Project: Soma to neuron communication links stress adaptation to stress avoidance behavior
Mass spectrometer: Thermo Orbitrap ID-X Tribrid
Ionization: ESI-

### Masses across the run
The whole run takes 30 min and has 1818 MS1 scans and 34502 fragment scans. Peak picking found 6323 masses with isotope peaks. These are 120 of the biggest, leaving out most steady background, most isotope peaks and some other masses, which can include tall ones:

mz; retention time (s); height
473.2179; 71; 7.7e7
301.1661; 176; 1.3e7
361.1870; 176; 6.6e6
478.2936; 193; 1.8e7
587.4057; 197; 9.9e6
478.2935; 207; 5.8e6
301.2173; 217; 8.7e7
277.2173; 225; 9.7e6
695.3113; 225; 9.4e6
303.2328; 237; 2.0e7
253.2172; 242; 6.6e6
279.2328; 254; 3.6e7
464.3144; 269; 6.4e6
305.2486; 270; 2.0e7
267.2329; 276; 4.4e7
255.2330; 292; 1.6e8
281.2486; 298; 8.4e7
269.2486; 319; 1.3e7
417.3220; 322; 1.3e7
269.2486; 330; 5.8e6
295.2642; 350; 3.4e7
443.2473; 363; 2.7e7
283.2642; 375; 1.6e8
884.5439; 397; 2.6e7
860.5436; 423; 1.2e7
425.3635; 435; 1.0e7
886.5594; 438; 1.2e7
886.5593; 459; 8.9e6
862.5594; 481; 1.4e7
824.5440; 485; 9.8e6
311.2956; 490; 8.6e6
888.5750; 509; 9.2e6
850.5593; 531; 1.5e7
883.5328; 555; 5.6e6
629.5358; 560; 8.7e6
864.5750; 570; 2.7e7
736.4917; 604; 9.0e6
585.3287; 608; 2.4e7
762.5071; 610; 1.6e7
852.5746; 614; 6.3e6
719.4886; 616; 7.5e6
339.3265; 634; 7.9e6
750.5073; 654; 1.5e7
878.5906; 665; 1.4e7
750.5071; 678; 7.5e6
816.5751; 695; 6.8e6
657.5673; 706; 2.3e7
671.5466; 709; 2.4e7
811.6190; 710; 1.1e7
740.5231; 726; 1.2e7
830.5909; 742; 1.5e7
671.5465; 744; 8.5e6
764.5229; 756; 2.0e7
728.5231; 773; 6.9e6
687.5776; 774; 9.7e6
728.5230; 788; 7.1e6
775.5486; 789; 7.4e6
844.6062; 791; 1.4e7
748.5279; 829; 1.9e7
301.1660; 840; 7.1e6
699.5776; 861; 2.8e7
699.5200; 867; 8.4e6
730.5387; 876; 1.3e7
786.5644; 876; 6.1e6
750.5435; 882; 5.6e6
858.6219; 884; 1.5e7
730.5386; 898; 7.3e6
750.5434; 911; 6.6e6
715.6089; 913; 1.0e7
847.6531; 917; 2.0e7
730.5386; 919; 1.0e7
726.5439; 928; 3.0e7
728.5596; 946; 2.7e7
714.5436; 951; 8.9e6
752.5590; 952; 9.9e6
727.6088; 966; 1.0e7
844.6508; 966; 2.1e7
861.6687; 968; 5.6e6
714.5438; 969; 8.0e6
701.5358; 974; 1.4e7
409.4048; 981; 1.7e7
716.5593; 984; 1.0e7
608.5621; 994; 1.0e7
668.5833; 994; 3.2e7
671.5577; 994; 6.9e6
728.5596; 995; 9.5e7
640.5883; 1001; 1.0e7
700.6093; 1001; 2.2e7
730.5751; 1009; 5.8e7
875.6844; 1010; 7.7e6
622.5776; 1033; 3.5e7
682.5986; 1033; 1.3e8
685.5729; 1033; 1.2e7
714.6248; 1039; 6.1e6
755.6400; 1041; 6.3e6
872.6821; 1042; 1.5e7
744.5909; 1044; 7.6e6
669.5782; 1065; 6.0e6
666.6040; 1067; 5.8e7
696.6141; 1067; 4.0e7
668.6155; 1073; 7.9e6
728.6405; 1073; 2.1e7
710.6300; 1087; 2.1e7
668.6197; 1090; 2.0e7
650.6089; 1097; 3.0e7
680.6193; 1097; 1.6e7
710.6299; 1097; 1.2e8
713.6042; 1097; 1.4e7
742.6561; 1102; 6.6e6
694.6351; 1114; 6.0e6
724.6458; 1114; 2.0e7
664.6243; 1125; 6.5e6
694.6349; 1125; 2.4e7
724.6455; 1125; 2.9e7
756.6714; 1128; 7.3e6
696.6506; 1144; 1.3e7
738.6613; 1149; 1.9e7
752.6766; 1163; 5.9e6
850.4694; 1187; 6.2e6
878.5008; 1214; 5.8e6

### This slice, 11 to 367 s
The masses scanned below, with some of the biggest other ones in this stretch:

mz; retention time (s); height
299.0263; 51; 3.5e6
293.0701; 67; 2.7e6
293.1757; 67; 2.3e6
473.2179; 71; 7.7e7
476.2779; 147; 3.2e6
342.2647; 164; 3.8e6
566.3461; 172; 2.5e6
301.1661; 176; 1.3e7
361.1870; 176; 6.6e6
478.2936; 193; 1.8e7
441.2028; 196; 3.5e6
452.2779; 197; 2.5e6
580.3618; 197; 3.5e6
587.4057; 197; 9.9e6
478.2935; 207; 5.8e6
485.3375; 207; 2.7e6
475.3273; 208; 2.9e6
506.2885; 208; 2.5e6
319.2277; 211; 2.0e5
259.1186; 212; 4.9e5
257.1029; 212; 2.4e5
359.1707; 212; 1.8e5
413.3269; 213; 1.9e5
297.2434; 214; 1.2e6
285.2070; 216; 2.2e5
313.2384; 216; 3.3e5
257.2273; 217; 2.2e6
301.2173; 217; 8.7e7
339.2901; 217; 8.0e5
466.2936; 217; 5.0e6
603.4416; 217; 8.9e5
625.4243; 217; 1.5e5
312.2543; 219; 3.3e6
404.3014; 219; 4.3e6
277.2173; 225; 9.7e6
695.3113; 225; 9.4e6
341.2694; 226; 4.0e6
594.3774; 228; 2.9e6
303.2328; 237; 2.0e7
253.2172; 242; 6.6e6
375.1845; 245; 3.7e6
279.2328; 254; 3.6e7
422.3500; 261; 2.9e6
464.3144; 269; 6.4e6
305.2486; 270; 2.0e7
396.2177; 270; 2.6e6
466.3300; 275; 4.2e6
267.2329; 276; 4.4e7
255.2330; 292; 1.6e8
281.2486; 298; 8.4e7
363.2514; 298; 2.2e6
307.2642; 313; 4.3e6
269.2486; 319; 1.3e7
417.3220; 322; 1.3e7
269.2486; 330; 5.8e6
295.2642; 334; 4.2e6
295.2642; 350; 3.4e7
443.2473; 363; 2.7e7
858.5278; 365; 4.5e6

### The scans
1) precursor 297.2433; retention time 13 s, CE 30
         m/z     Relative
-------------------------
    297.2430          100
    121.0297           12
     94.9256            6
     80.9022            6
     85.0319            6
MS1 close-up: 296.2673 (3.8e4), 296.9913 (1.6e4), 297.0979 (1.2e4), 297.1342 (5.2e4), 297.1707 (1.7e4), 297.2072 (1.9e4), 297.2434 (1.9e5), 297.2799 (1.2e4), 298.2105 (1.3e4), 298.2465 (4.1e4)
Best ion formula, uncertain: C18H33O3-.

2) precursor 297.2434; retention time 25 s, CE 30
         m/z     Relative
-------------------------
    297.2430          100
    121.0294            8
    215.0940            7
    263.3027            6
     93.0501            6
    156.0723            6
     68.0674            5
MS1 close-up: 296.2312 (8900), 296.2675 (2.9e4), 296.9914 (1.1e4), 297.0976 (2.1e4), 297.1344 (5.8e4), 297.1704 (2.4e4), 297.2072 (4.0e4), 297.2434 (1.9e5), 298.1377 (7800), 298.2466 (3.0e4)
Best ion formula, uncertain: C18H33O3-.

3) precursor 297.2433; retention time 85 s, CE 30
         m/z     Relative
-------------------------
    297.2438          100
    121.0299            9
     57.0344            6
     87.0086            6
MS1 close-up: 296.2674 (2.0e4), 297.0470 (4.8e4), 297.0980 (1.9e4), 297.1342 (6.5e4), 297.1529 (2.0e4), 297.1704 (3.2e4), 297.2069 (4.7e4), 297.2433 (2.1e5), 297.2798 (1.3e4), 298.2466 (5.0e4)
Best ion formula, uncertain: C18H33O3-. The spectrum may be mixed.
Chance of each structure for C18H34O3 [M-H]-: methyl 2-tetradecyloxirane-2-carboxylate, CCCCCCCCCCCCCCC1(C(=O)OC)CO1 (25%); something else (75%)
Peak assignments: 57.0344 C3H5O-; 87.0086 C3H3O3-; 297.2438 C18H33O3- precursor

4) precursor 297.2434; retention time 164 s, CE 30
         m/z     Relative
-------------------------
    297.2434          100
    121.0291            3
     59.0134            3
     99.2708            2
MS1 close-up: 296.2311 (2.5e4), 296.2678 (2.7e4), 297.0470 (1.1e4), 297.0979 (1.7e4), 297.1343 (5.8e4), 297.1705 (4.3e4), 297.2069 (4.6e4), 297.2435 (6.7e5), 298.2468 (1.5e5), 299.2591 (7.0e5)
The ion is C18H33O3-. A better scan would help confirm this.

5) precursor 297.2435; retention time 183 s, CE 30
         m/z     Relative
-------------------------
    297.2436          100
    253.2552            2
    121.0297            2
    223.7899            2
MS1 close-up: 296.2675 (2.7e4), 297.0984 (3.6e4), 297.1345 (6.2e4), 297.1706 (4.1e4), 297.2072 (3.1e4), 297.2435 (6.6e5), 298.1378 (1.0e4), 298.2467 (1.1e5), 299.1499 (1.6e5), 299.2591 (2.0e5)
The ion is C18H33O3-. A better scan would help confirm this.

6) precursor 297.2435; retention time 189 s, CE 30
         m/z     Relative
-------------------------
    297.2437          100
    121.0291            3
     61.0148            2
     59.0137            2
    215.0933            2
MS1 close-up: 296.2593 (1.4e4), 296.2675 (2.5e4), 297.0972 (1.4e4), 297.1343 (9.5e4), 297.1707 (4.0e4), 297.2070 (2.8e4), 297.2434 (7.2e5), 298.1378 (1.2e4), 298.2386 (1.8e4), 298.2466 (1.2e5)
The ion is C18H33O3-. A better scan would help confirm this.

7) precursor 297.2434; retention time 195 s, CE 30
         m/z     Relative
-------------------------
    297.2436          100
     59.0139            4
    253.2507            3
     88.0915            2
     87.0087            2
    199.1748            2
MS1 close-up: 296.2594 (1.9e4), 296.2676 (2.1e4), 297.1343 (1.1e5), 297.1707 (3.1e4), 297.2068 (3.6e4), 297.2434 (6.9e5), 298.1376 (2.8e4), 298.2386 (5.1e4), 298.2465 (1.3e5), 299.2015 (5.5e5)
The ion is C18H33O3-.

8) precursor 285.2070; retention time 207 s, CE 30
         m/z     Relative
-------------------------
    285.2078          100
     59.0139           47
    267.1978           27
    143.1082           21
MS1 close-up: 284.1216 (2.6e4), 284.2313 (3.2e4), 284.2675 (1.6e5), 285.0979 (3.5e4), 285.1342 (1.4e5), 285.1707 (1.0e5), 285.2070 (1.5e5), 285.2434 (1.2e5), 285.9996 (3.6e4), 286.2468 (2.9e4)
The ion is C16H29O4-.
Peak assignments: 59.0139 C2H3O2-; 143.1082 C8H15O2-; 285.2078 C16H29O4- precursor

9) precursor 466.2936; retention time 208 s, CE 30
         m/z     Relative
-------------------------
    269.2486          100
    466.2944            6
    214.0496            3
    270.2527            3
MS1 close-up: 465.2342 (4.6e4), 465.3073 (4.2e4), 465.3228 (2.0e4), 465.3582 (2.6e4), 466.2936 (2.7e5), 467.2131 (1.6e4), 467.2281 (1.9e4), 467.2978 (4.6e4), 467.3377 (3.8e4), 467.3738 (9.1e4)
[M-H]- of LPE 17:0, C22H46NO7P (rule-based lipid annotation).
Peak assignments: 269.2486 C17H33O2-; 466.2944 C22H45NO7P- precursor

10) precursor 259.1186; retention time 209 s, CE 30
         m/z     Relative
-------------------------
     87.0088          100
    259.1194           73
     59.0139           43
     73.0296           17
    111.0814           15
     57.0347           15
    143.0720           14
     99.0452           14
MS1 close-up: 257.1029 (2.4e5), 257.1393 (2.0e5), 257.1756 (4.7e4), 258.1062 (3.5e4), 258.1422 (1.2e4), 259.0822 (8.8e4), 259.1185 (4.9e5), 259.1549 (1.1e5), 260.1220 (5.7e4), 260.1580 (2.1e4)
The ion is C12H19O6-.
Peak assignments: 57.0347 C3H5O-; 59.0139 C2H3O2-; 73.0296 C3H5O2-; 87.0088 C3H3O3-; 99.0452 C5H7O2-; 111.0814 C7H11O-; 143.0720 C7H11O3-; 259.1194 C12H19O6- precursor

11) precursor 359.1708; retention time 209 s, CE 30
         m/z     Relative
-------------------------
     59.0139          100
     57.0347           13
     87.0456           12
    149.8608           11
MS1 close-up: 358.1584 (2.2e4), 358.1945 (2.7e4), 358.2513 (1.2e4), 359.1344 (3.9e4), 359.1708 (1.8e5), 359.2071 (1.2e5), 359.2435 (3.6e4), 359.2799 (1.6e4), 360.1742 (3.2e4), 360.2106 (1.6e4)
The ion is C17H27O8-.
Peak assignments: 57.0347 C3H5O-; 59.0139 C2H3O2-; 87.0456 C4H7O2-

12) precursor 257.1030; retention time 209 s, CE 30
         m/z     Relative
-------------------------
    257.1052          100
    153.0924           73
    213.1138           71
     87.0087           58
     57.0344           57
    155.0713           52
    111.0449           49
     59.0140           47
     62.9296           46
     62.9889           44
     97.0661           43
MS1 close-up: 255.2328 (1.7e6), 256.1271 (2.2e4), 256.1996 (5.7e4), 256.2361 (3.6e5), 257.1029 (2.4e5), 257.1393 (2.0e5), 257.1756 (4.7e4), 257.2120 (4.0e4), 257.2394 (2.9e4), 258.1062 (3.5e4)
The ion is C12H17O6-.
Peak assignments: 57.0344 C3H5O-; 59.0140 C2H3O2-; 87.0087 C3H3O3-; 97.0661 C6H9O-; 111.0449 C6H7O2-; 153.0924 C9H13O2-; 155.0713 C8H11O3-; 213.1138 C11H17O4-; 257.1052 C12H17O6- precursor

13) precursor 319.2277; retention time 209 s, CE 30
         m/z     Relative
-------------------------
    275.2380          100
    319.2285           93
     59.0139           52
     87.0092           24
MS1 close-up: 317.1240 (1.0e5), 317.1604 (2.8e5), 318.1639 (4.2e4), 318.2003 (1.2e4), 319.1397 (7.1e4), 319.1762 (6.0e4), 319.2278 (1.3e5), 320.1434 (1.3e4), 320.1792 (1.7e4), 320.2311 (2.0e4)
Likely formula C20H32O3 ([M-H]-, ion C20H31O3-).
Peak assignments: 59.0139 C2H3O2-; 87.0092 C3H3O3-; 275.2380 C19H31O-; 319.2285 C20H31O3- precursor

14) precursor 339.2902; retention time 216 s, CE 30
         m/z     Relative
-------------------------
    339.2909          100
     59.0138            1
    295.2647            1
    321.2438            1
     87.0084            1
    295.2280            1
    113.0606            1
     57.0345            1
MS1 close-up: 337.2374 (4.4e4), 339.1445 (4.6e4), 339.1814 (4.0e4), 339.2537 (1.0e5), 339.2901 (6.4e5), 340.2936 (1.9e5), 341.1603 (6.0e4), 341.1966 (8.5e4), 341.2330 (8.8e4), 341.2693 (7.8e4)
Likely formula C21H40O3 ([M-H]-, ion C21H39O3-).
Peak assignments: 57.0345 C3H5O-; 59.0138 C2H3O2-; 87.0084 C3H3O3-; 113.0606 C6H9O2-; 295.2280 C18H31O3-; 295.2647 C19H35O2-; 339.2909 C21H39O3- precursor

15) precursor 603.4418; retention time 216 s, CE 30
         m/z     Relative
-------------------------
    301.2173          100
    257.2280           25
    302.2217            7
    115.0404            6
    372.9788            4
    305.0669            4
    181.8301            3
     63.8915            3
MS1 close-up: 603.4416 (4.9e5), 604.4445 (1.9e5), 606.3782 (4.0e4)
The ion is C40H59O4-.
Peak assignments: 115.0404 C5H7O3-; 257.2280 C19H29-; 301.2173 C20H29O2-

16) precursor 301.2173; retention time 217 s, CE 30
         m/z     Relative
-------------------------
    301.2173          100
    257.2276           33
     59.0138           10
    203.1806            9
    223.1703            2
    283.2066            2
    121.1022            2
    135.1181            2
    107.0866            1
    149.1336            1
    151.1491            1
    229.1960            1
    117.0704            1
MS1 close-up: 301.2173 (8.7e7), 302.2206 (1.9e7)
Level 3: C20H30O2 | [M-H]- | FA 20:5 or isomer. Double-bond position and branching are not determined.
Peak assignments: 59.0138 C2H3O2-; 135.1181 C10H15-; 203.1806 C15H23-; 257.2276 C19H29-; 301.2173 C20H29O2- precursor

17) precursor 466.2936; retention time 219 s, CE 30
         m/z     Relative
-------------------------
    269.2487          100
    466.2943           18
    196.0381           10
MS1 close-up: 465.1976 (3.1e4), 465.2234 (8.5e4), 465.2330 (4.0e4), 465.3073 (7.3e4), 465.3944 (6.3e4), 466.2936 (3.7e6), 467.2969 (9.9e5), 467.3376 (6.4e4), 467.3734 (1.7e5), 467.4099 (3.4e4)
Fragments are those of a lysophosphatidylethanolamine. Mass fits LPE 17:0, C22H46NO7P, as [M-H]-. Branching and the place of the chain on the backbone are not determined.
Peak assignments: 196.0381 C5H11NO5P-; 269.2487 C17H33O2-; 466.2943 C22H45NO7P- precursor

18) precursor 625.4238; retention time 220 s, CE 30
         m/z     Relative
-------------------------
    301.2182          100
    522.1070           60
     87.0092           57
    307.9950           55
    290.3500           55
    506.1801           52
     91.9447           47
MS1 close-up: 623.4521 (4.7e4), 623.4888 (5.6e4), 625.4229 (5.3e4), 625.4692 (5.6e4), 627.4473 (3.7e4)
Comes out with scan 16, and together they fit one molecule, C20H30O2, as [M-H]- there and [2M+Na-2H]- here. The ion is then C40H58NaO4-.

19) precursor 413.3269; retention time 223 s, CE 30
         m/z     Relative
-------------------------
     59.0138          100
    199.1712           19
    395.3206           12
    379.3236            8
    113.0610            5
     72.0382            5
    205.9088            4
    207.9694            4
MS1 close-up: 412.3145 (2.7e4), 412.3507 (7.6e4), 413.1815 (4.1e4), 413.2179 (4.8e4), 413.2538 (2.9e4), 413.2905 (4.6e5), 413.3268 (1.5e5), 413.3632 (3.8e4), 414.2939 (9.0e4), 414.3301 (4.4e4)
The ion is C24H45O5-.
Peak assignments: 59.0138 C2H3O2-; 113.0610 C6H9O2-; 199.1712 C12H23O2-

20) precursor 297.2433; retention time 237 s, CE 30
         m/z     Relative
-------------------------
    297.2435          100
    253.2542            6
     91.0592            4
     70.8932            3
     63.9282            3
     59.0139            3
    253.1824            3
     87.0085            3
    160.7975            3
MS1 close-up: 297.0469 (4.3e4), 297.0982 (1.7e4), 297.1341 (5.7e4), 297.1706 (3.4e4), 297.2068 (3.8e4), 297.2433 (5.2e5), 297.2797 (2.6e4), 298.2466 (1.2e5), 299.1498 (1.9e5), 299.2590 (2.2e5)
Best ion formula, uncertain: C18H33O3-.

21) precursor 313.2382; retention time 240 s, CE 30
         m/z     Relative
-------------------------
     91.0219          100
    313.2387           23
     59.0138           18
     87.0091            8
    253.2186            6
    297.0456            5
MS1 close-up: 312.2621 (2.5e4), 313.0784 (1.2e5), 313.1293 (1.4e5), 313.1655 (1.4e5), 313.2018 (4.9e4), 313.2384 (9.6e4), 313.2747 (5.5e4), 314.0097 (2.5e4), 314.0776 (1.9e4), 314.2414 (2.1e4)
The ion is C18H33O4-. A better scan would help confirm this. Some main peaks are unassigned, so the spectrum may be mixed. The spectrum may be mixed.

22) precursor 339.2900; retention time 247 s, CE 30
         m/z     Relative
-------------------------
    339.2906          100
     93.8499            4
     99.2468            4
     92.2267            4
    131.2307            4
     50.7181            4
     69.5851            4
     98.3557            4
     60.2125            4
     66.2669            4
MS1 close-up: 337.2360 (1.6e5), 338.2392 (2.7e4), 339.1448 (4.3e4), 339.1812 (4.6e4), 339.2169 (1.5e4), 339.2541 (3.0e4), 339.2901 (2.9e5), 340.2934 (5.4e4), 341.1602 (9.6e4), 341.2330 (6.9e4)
Best ion formula, uncertain: C21H39O3-. A better scan would help confirm this.

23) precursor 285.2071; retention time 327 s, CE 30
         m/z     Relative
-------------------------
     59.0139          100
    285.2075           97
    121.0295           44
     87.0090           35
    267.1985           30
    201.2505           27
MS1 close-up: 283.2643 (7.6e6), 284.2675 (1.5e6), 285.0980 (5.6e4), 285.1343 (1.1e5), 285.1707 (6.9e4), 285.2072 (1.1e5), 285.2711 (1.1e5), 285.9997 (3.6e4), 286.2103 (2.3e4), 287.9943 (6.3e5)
The ion is C16H29O4-.
Peak assignments: 59.0139 C2H3O2-; 87.0090 C3H3O3-; 121.0295 C7H5O2-; 285.2075 C16H29O4- precursor

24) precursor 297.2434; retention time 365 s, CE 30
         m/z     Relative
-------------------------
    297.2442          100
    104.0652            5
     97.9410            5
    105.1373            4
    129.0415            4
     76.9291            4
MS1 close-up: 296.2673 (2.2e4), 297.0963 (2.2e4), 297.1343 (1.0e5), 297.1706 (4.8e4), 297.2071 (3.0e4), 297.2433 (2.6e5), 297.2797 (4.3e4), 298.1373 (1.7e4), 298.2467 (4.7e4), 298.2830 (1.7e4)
Best ion formula, uncertain: C18H33O3-. A better scan would help confirm this.

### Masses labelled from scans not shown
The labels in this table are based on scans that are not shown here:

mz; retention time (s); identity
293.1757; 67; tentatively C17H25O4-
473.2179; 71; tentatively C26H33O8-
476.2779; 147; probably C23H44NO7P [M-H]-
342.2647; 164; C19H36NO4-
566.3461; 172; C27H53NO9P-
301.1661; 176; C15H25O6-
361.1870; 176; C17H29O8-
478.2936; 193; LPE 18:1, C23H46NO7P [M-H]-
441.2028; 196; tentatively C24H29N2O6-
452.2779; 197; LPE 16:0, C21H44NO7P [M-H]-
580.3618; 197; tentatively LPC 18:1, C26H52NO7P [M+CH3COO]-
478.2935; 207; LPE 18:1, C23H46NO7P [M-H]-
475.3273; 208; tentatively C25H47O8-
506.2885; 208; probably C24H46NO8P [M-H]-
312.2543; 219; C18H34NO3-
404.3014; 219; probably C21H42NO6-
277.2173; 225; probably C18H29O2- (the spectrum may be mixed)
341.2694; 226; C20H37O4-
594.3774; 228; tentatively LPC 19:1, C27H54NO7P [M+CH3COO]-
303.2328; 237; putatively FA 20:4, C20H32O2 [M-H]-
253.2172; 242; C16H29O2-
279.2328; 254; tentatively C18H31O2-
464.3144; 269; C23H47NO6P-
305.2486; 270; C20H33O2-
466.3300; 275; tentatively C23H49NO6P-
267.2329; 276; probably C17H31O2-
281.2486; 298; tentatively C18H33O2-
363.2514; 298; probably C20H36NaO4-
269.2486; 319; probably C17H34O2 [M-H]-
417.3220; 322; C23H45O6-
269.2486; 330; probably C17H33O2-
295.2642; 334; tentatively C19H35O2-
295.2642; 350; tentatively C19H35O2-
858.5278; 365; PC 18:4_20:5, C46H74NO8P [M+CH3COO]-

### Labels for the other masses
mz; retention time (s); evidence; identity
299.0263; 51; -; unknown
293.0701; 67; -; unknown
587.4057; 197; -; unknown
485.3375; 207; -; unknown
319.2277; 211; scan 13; probably C20H32O3 [M-H]-
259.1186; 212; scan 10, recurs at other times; C12H19O6- (perhaps background, or a peak's tail)
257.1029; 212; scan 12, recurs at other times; C12H17O6- (perhaps background, or a peak's tail)
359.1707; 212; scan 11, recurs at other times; C17H27O8- (perhaps background, or a peak's tail)
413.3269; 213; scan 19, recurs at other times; C24H45O5- (perhaps background, or a peak's tail)
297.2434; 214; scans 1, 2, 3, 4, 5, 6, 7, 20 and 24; tentatively C18H33O3-
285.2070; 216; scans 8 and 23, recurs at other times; C16H29O4- (perhaps background, or a peak's tail)
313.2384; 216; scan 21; probably C18H33O4- (the spectrum may be mixed)
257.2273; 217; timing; probably an in-source fragment of the molecule that gives 301.2173 (tentatively FA 20:5 or an isomer)
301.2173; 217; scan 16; tentatively FA 20:5 or an isomer, C20H30O2 [M-H]-
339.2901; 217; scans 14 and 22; probably C21H40O3 [M-H]-
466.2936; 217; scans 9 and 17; LPE 17:0, C22H46NO7P [M-H]-
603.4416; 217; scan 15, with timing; probably [2M-H]- of the molecule that gives 301.2173 (tentatively FA 20:5 or an isomer)
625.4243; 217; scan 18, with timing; probably [2M+Na-2H]- of the molecule that gives 301.2173 (tentatively FA 20:5 or an isomer)
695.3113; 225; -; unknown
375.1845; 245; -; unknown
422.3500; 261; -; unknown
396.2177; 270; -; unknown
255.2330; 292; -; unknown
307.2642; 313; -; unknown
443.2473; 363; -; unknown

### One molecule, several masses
- At 217 s, 4 masses probably come from one molecule, tentatively FA 20:5 or an isomer (C20H30O2): 301.2173 [M-H]-, 603.4416 [2M-H]-, 625.4243 [2M+Na-2H]- and 257.2273 fragment.